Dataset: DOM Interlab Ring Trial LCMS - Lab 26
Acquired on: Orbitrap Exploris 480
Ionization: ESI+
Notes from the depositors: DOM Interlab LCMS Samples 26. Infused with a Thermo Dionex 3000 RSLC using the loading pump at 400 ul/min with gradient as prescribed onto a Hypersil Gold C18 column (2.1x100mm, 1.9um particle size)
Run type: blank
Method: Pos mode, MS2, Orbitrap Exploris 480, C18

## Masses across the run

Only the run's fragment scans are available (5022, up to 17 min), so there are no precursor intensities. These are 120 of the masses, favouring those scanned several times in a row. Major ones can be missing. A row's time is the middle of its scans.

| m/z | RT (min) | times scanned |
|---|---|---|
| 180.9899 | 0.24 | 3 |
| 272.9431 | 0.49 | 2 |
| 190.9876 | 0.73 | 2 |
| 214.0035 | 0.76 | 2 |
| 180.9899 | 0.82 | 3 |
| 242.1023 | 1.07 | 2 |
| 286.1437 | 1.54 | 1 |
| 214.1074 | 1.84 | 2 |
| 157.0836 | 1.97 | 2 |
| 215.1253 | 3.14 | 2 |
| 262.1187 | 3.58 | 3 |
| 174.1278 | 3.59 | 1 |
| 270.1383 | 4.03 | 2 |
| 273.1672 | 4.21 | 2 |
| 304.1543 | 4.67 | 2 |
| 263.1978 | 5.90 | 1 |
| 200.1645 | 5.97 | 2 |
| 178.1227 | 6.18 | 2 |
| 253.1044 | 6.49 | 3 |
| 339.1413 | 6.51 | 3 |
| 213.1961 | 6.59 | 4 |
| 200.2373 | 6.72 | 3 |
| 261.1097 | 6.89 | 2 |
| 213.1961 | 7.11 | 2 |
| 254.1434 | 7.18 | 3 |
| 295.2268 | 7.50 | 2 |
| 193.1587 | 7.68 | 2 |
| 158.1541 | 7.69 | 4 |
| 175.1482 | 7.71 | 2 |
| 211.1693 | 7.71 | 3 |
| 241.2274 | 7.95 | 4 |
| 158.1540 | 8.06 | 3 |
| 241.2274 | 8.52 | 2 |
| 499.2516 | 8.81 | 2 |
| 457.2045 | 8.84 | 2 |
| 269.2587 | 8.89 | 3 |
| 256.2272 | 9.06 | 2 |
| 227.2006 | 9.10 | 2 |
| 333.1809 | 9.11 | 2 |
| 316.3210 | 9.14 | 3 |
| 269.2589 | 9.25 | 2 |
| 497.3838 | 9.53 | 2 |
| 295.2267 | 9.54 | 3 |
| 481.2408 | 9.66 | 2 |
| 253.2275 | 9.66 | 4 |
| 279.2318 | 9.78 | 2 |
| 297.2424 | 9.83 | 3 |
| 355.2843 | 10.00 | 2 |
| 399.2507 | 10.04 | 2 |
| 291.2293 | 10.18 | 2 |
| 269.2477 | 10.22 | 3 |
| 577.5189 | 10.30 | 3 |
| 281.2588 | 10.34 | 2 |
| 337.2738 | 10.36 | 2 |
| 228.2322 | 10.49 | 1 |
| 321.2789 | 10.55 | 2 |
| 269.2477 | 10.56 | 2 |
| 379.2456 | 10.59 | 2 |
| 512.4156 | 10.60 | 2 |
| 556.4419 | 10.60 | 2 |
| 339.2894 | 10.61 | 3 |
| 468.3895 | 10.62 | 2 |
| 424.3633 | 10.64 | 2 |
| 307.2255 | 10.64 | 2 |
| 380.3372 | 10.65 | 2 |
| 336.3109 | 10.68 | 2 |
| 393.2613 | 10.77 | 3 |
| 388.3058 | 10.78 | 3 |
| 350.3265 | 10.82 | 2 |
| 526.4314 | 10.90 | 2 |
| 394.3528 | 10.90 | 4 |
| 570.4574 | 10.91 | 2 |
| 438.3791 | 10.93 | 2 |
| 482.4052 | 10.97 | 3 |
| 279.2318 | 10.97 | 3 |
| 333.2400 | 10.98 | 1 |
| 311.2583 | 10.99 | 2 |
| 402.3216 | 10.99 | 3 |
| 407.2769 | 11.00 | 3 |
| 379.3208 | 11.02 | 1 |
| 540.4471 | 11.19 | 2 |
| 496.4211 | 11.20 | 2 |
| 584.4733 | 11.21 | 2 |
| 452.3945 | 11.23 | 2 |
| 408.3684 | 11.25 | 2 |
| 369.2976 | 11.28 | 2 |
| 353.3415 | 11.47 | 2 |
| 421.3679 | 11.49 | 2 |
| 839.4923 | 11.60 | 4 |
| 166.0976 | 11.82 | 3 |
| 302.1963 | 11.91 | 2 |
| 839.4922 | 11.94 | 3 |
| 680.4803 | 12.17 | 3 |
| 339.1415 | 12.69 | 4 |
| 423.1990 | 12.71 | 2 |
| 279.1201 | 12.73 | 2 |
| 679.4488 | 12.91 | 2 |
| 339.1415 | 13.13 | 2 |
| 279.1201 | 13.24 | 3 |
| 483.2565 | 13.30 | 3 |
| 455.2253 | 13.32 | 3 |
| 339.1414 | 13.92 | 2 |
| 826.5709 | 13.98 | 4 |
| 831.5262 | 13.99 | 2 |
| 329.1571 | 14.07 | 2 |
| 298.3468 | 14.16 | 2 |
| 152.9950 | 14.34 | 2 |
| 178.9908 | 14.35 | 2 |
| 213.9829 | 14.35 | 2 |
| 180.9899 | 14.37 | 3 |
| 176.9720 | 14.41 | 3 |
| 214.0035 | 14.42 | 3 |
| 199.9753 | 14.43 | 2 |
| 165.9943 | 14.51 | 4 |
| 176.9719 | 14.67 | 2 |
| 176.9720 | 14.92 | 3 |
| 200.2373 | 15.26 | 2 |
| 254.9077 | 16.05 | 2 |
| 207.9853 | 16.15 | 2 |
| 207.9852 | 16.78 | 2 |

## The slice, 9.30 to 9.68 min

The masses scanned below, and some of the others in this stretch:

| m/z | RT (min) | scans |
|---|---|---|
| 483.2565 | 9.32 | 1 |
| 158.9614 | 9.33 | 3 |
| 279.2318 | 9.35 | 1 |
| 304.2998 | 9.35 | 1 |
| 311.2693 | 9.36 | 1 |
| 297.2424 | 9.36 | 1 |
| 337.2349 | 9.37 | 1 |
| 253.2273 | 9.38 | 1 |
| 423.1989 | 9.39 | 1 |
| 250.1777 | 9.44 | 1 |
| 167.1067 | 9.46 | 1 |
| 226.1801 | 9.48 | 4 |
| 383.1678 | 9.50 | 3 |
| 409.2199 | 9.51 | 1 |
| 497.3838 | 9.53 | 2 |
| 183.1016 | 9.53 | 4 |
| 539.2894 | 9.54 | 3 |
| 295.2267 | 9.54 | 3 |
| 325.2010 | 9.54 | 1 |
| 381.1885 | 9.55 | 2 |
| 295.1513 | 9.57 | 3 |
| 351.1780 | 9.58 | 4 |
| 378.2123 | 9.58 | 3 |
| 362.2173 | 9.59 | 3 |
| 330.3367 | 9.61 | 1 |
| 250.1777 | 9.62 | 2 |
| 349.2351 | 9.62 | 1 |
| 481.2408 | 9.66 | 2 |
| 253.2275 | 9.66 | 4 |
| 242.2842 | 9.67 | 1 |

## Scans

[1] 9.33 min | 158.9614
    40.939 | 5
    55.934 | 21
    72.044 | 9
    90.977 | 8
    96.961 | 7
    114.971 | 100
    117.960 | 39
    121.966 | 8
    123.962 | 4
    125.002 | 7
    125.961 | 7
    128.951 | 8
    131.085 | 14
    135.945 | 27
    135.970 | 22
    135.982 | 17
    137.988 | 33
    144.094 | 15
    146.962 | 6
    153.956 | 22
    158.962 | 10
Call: Reads as salt cluster ion. Confidence 0.80.

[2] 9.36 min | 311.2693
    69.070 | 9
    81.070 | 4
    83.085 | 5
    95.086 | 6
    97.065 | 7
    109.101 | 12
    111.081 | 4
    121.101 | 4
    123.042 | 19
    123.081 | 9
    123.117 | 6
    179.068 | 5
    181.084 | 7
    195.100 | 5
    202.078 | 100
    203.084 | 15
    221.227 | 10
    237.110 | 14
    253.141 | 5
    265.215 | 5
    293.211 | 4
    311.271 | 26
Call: Small ions: 123.117 C9H15+, 109.101 C8H13+, 97.065 C6H9O+, 95.086 C7H11+, 69.070 C5H9+.

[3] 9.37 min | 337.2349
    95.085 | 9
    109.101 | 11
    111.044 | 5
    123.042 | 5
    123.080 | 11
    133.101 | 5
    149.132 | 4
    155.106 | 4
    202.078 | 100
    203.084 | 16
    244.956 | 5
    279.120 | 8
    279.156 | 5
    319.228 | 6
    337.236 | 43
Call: Small ions: 109.101 C8H13+, 95.085 C7H11+.

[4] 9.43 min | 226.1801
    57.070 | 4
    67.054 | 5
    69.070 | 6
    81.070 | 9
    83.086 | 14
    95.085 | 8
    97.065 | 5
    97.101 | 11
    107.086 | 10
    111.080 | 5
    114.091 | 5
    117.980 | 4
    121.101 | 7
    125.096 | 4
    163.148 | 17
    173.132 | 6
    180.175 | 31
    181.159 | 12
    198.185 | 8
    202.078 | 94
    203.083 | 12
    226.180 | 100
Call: Composition C13H24NO2+; not identified further.

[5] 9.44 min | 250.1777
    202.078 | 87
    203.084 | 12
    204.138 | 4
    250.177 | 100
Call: Composition C13H25NNaO2+; not identified further. This ion alone may not settle the call.

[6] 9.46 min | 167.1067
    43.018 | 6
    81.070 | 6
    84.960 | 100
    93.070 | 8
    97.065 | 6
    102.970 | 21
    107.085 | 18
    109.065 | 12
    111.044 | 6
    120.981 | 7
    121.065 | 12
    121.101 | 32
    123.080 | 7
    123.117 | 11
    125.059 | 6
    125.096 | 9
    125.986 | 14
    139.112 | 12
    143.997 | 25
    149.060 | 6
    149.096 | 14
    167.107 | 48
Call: Composition C10H15O2+; not identified further.

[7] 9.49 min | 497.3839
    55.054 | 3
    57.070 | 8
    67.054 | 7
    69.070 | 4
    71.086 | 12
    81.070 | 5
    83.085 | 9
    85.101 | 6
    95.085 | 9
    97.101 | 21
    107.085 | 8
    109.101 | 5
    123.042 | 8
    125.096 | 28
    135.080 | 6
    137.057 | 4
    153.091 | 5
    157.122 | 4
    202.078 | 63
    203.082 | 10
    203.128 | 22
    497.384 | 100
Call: Small ions: 157.122 C9H17O2+, 153.091 C9H13O2+, 135.080 C9H11O+, 125.096 C8H13O+, 109.101 C8H13+, 107.085 C8H11+, 97.101 C7H13+, 95.085 C7H11+, 85.101 C6H13+, 83.085 C6H11+, 81.070 C6H9+, 71.086 C5H11+, 69.070 C5H9+, 67.054 C5H7+, 57.070 C4H9+, 55.054 C4H7+.

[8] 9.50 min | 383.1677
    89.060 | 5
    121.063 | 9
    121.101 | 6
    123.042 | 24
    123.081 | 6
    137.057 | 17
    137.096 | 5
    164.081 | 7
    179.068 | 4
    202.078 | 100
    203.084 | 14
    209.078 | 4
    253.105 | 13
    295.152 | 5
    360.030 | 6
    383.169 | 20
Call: Small ions: 121.101 C9H13+. Candidate ion formulas, none certain: C17H28NaO8+ 0.26.

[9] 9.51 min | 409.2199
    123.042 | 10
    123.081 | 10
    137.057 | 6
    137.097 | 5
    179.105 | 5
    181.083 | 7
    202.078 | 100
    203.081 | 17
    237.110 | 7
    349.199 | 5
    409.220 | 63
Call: Ion formula probably C20H34NaO7+. A better scan would help confirm this.

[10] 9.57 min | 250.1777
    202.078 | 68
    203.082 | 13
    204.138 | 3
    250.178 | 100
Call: Composition C13H25NNaO2+; not identified further. This ion alone may not settle the call.

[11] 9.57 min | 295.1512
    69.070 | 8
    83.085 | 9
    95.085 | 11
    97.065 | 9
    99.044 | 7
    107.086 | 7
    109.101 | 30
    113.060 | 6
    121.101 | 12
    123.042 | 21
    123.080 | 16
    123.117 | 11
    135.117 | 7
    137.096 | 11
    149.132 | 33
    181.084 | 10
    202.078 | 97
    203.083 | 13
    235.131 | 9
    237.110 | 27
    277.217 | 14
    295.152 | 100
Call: Probably not a sample metabolite as such: magnesium adduct ion, MgC16H24O2Na+. Confidence 0.56.

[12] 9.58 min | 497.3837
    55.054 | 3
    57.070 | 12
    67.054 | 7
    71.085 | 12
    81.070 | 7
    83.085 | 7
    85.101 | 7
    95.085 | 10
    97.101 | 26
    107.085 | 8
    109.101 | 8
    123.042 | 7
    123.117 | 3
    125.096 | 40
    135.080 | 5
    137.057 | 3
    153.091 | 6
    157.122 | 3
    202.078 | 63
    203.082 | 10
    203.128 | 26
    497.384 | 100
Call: Small ions: 157.122 C9H17O2+, 153.091 C9H13O2+, 135.080 C9H11O+, 125.096 C8H13O+, 123.117 C9H15+, 109.101 C8H13+, 107.085 C8H11+, 97.101 C7H13+, 95.085 C7H11+, 85.101 C6H13+, 83.085 C6H11+, 81.070 C6H9+, 71.085 C5H11+, 67.054 C5H7+, 57.070 C4H9+.

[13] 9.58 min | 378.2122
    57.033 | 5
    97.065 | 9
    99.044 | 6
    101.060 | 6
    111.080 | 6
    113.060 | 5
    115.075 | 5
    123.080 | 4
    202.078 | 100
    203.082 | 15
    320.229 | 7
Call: Ion formula probably C17H32NO8+. Confidence 0.59.
Assigned peaks:
- 57.033: C3H5O+
- 97.065: C6H9O+
- 99.044: C5H7O2+
- 101.060: C5H9O2+
- 111.080: C7H11O+
- 113.060: C6H9O2+
- 115.075: C6H11O2+
Chance of each structure for C17H28O8 [M+NH4]+:
- 0.19 C(OCC(COCC1CO1)(COCC1CO1)COCC1CO1)C1CO1
- 0.81 not listed

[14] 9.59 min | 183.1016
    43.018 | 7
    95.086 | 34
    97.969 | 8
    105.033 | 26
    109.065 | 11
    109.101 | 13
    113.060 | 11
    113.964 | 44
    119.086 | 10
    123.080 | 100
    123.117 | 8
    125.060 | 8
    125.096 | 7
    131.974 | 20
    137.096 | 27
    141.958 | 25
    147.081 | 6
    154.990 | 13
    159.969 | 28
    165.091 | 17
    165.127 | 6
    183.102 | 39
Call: C10H15O3+; most likely C10H14O3 as [M+H]+. No structure assigned. Confidence 0.83.
Assigned peaks:
- 43.018: C2H3O+
- 95.086: C7H11+
- 105.033: C7H5O+
- 109.065: C7H9O+
- 109.101: C8H13+
- 113.060: C6H9O2+
- 119.086: C9H11+
- 125.060: C7H9O2+
- 125.096: C8H13O+
- 137.096: C9H13O+
- 147.081: C10H11O+
- 165.091: C10H13O2+
- 183.102: C10H15O3+ (precursor)

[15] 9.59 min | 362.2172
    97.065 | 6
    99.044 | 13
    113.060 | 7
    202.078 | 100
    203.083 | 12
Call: Ion formula probably C17H32NO7+. This ion alone may not settle the call. Some main peaks are unassigned, so the spectrum may be mixed.

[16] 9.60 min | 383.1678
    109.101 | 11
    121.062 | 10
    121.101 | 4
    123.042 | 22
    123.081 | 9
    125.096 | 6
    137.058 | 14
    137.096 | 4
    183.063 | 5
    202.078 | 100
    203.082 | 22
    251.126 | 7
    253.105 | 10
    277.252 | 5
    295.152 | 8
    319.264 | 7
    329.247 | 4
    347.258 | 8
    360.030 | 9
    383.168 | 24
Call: Ion formula probably C17H28NaO8+. The call may need more than this one scan. Confidence 0.55.
Assigned peaks:
- 109.101: C8H13+
- 121.062: C6H10NaO+
- 121.101: C9H13+
- 123.042: C5H8NaO2+
- 125.096: C8H13O+
- 137.058: C6H10NaO2+
- 137.096: C9H13O+
- 183.063: C7H12NaO4+
- 251.126: C12H20NaO4+
- 253.105: C11H18NaO5+
- 295.152: C14H24NaO5+
- 383.168: C17H28NaO8+ (precursor)

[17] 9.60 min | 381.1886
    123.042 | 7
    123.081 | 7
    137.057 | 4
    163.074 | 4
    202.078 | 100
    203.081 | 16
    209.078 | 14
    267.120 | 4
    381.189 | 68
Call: C18H30NaO7+; most likely C18H30O7 as [M+Na]+. No structure assigned.

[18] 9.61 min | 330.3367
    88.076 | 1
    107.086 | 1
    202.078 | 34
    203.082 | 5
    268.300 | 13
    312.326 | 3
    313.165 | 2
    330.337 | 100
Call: C20H44NO2+; most likely C20H43NO2 as [M+H]+. No structure assigned.

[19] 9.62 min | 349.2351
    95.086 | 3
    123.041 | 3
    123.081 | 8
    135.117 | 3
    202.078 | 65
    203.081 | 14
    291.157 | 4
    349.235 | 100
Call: Ion formula probably C19H34NaO4+.

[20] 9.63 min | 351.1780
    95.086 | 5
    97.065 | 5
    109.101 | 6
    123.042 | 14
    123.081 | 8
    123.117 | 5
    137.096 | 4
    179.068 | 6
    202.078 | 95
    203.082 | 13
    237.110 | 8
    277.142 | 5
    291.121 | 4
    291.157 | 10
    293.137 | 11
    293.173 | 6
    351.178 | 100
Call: Ion formula probably C17H28NaO6+.

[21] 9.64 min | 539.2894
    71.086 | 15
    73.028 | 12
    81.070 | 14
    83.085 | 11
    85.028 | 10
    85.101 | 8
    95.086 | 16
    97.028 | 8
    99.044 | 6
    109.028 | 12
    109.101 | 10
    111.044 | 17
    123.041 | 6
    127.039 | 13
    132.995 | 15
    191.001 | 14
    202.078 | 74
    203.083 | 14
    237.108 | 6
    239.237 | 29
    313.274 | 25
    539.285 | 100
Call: Small ions: 127.039 C6H7O3+, 111.044 C6H7O2+, 109.101 C8H13+, 109.028 C6H5O2+, 99.044 C5H7O2+, 97.028 C5H5O2+, 95.086 C7H11+, 85.101 C6H13+, 85.028 C4H5O2+, 83.085 C6H11+, 81.070 C6H9+, 73.028 C3H5O2+, 71.086 C5H11+. Candidate ion formulas, none certain: C26H43N4O6S+ 0.12.

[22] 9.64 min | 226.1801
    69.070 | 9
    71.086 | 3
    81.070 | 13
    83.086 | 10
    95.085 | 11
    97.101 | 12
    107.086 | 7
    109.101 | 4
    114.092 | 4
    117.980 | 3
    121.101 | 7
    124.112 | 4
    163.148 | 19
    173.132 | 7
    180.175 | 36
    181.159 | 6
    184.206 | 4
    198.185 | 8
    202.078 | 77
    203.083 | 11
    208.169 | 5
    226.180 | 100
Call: Composition C13H24NO2+; not identified further. Confidence 0.99.
Assigned peaks:
- 69.070: C5H9+
- 71.086: C5H11+
- 81.070: C6H9+
- 83.086: C6H11+
- 95.085: C7H11+
- 97.101: C7H13+
- 107.086: C8H11+
- 109.101: C8H13+
- 114.092: C6H12NO+
- 121.101: C9H13+
- 124.112: C8H14N+
- 163.148: C12H19+
- 173.132: C13H17+
- 180.175: C12H22N+
- 181.159: C12H21O+
- 198.185: C12H24NO+
- 208.169: C13H22NO+
- 226.180: C13H24NO2+ (precursor)

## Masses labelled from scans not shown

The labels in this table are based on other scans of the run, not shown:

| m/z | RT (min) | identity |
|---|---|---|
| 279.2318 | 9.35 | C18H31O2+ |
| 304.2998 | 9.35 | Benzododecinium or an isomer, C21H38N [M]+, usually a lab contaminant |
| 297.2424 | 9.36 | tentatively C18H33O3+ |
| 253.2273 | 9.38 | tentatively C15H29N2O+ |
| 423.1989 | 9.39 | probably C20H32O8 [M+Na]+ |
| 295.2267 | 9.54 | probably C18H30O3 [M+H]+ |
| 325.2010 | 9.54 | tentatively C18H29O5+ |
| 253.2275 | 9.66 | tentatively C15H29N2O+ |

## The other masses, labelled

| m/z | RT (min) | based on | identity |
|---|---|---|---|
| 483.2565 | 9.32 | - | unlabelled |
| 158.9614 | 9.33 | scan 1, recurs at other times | probably a salt cluster ion (perhaps background, or a peak's tail) |
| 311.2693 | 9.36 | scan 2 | unlabelled |
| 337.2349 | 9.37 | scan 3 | unlabelled |
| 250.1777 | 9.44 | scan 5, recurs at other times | probably C13H25NNaO2+ (perhaps background, or a peak's tail) |
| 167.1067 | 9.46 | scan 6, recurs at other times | probably C10H15O2+ (perhaps background, or a peak's tail) |
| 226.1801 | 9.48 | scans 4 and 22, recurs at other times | probably C13H24NO2+ (perhaps background, or a peak's tail) |
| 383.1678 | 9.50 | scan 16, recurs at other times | tentatively C17H28NaO8+ (perhaps background, or a peak's tail) |
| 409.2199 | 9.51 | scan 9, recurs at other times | tentatively C20H34NaO7+ (perhaps background, or a peak's tail) |
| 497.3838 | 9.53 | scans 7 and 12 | unlabelled |
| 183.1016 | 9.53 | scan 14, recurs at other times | probably C10H14O3 [M+H]+ (perhaps background, or a peak's tail) |
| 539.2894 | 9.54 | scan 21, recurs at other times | unlabelled (perhaps background, or a peak's tail) |
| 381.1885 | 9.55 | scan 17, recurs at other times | probably C18H30O7 [M+Na]+ (perhaps background, or a peak's tail) |
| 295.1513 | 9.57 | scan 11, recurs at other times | probably a magnesium adduct ion (perhaps background, or a peak's tail) |
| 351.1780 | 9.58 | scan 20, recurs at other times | tentatively C17H28NaO6+ (perhaps background, or a peak's tail) |
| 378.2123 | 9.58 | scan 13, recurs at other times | tentatively C17H32NO8+ (perhaps background, or a peak's tail) |
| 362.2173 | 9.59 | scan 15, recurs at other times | tentatively C17H32NO7+ (the spectrum may be mixed) (perhaps background, or a peak's tail) |
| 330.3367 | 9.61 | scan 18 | probably C20H43NO2 [M+H]+ |
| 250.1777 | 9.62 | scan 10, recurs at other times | probably C13H25NNaO2+ (perhaps background, or a peak's tail) |
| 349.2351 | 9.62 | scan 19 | tentatively C19H34NaO4+ |
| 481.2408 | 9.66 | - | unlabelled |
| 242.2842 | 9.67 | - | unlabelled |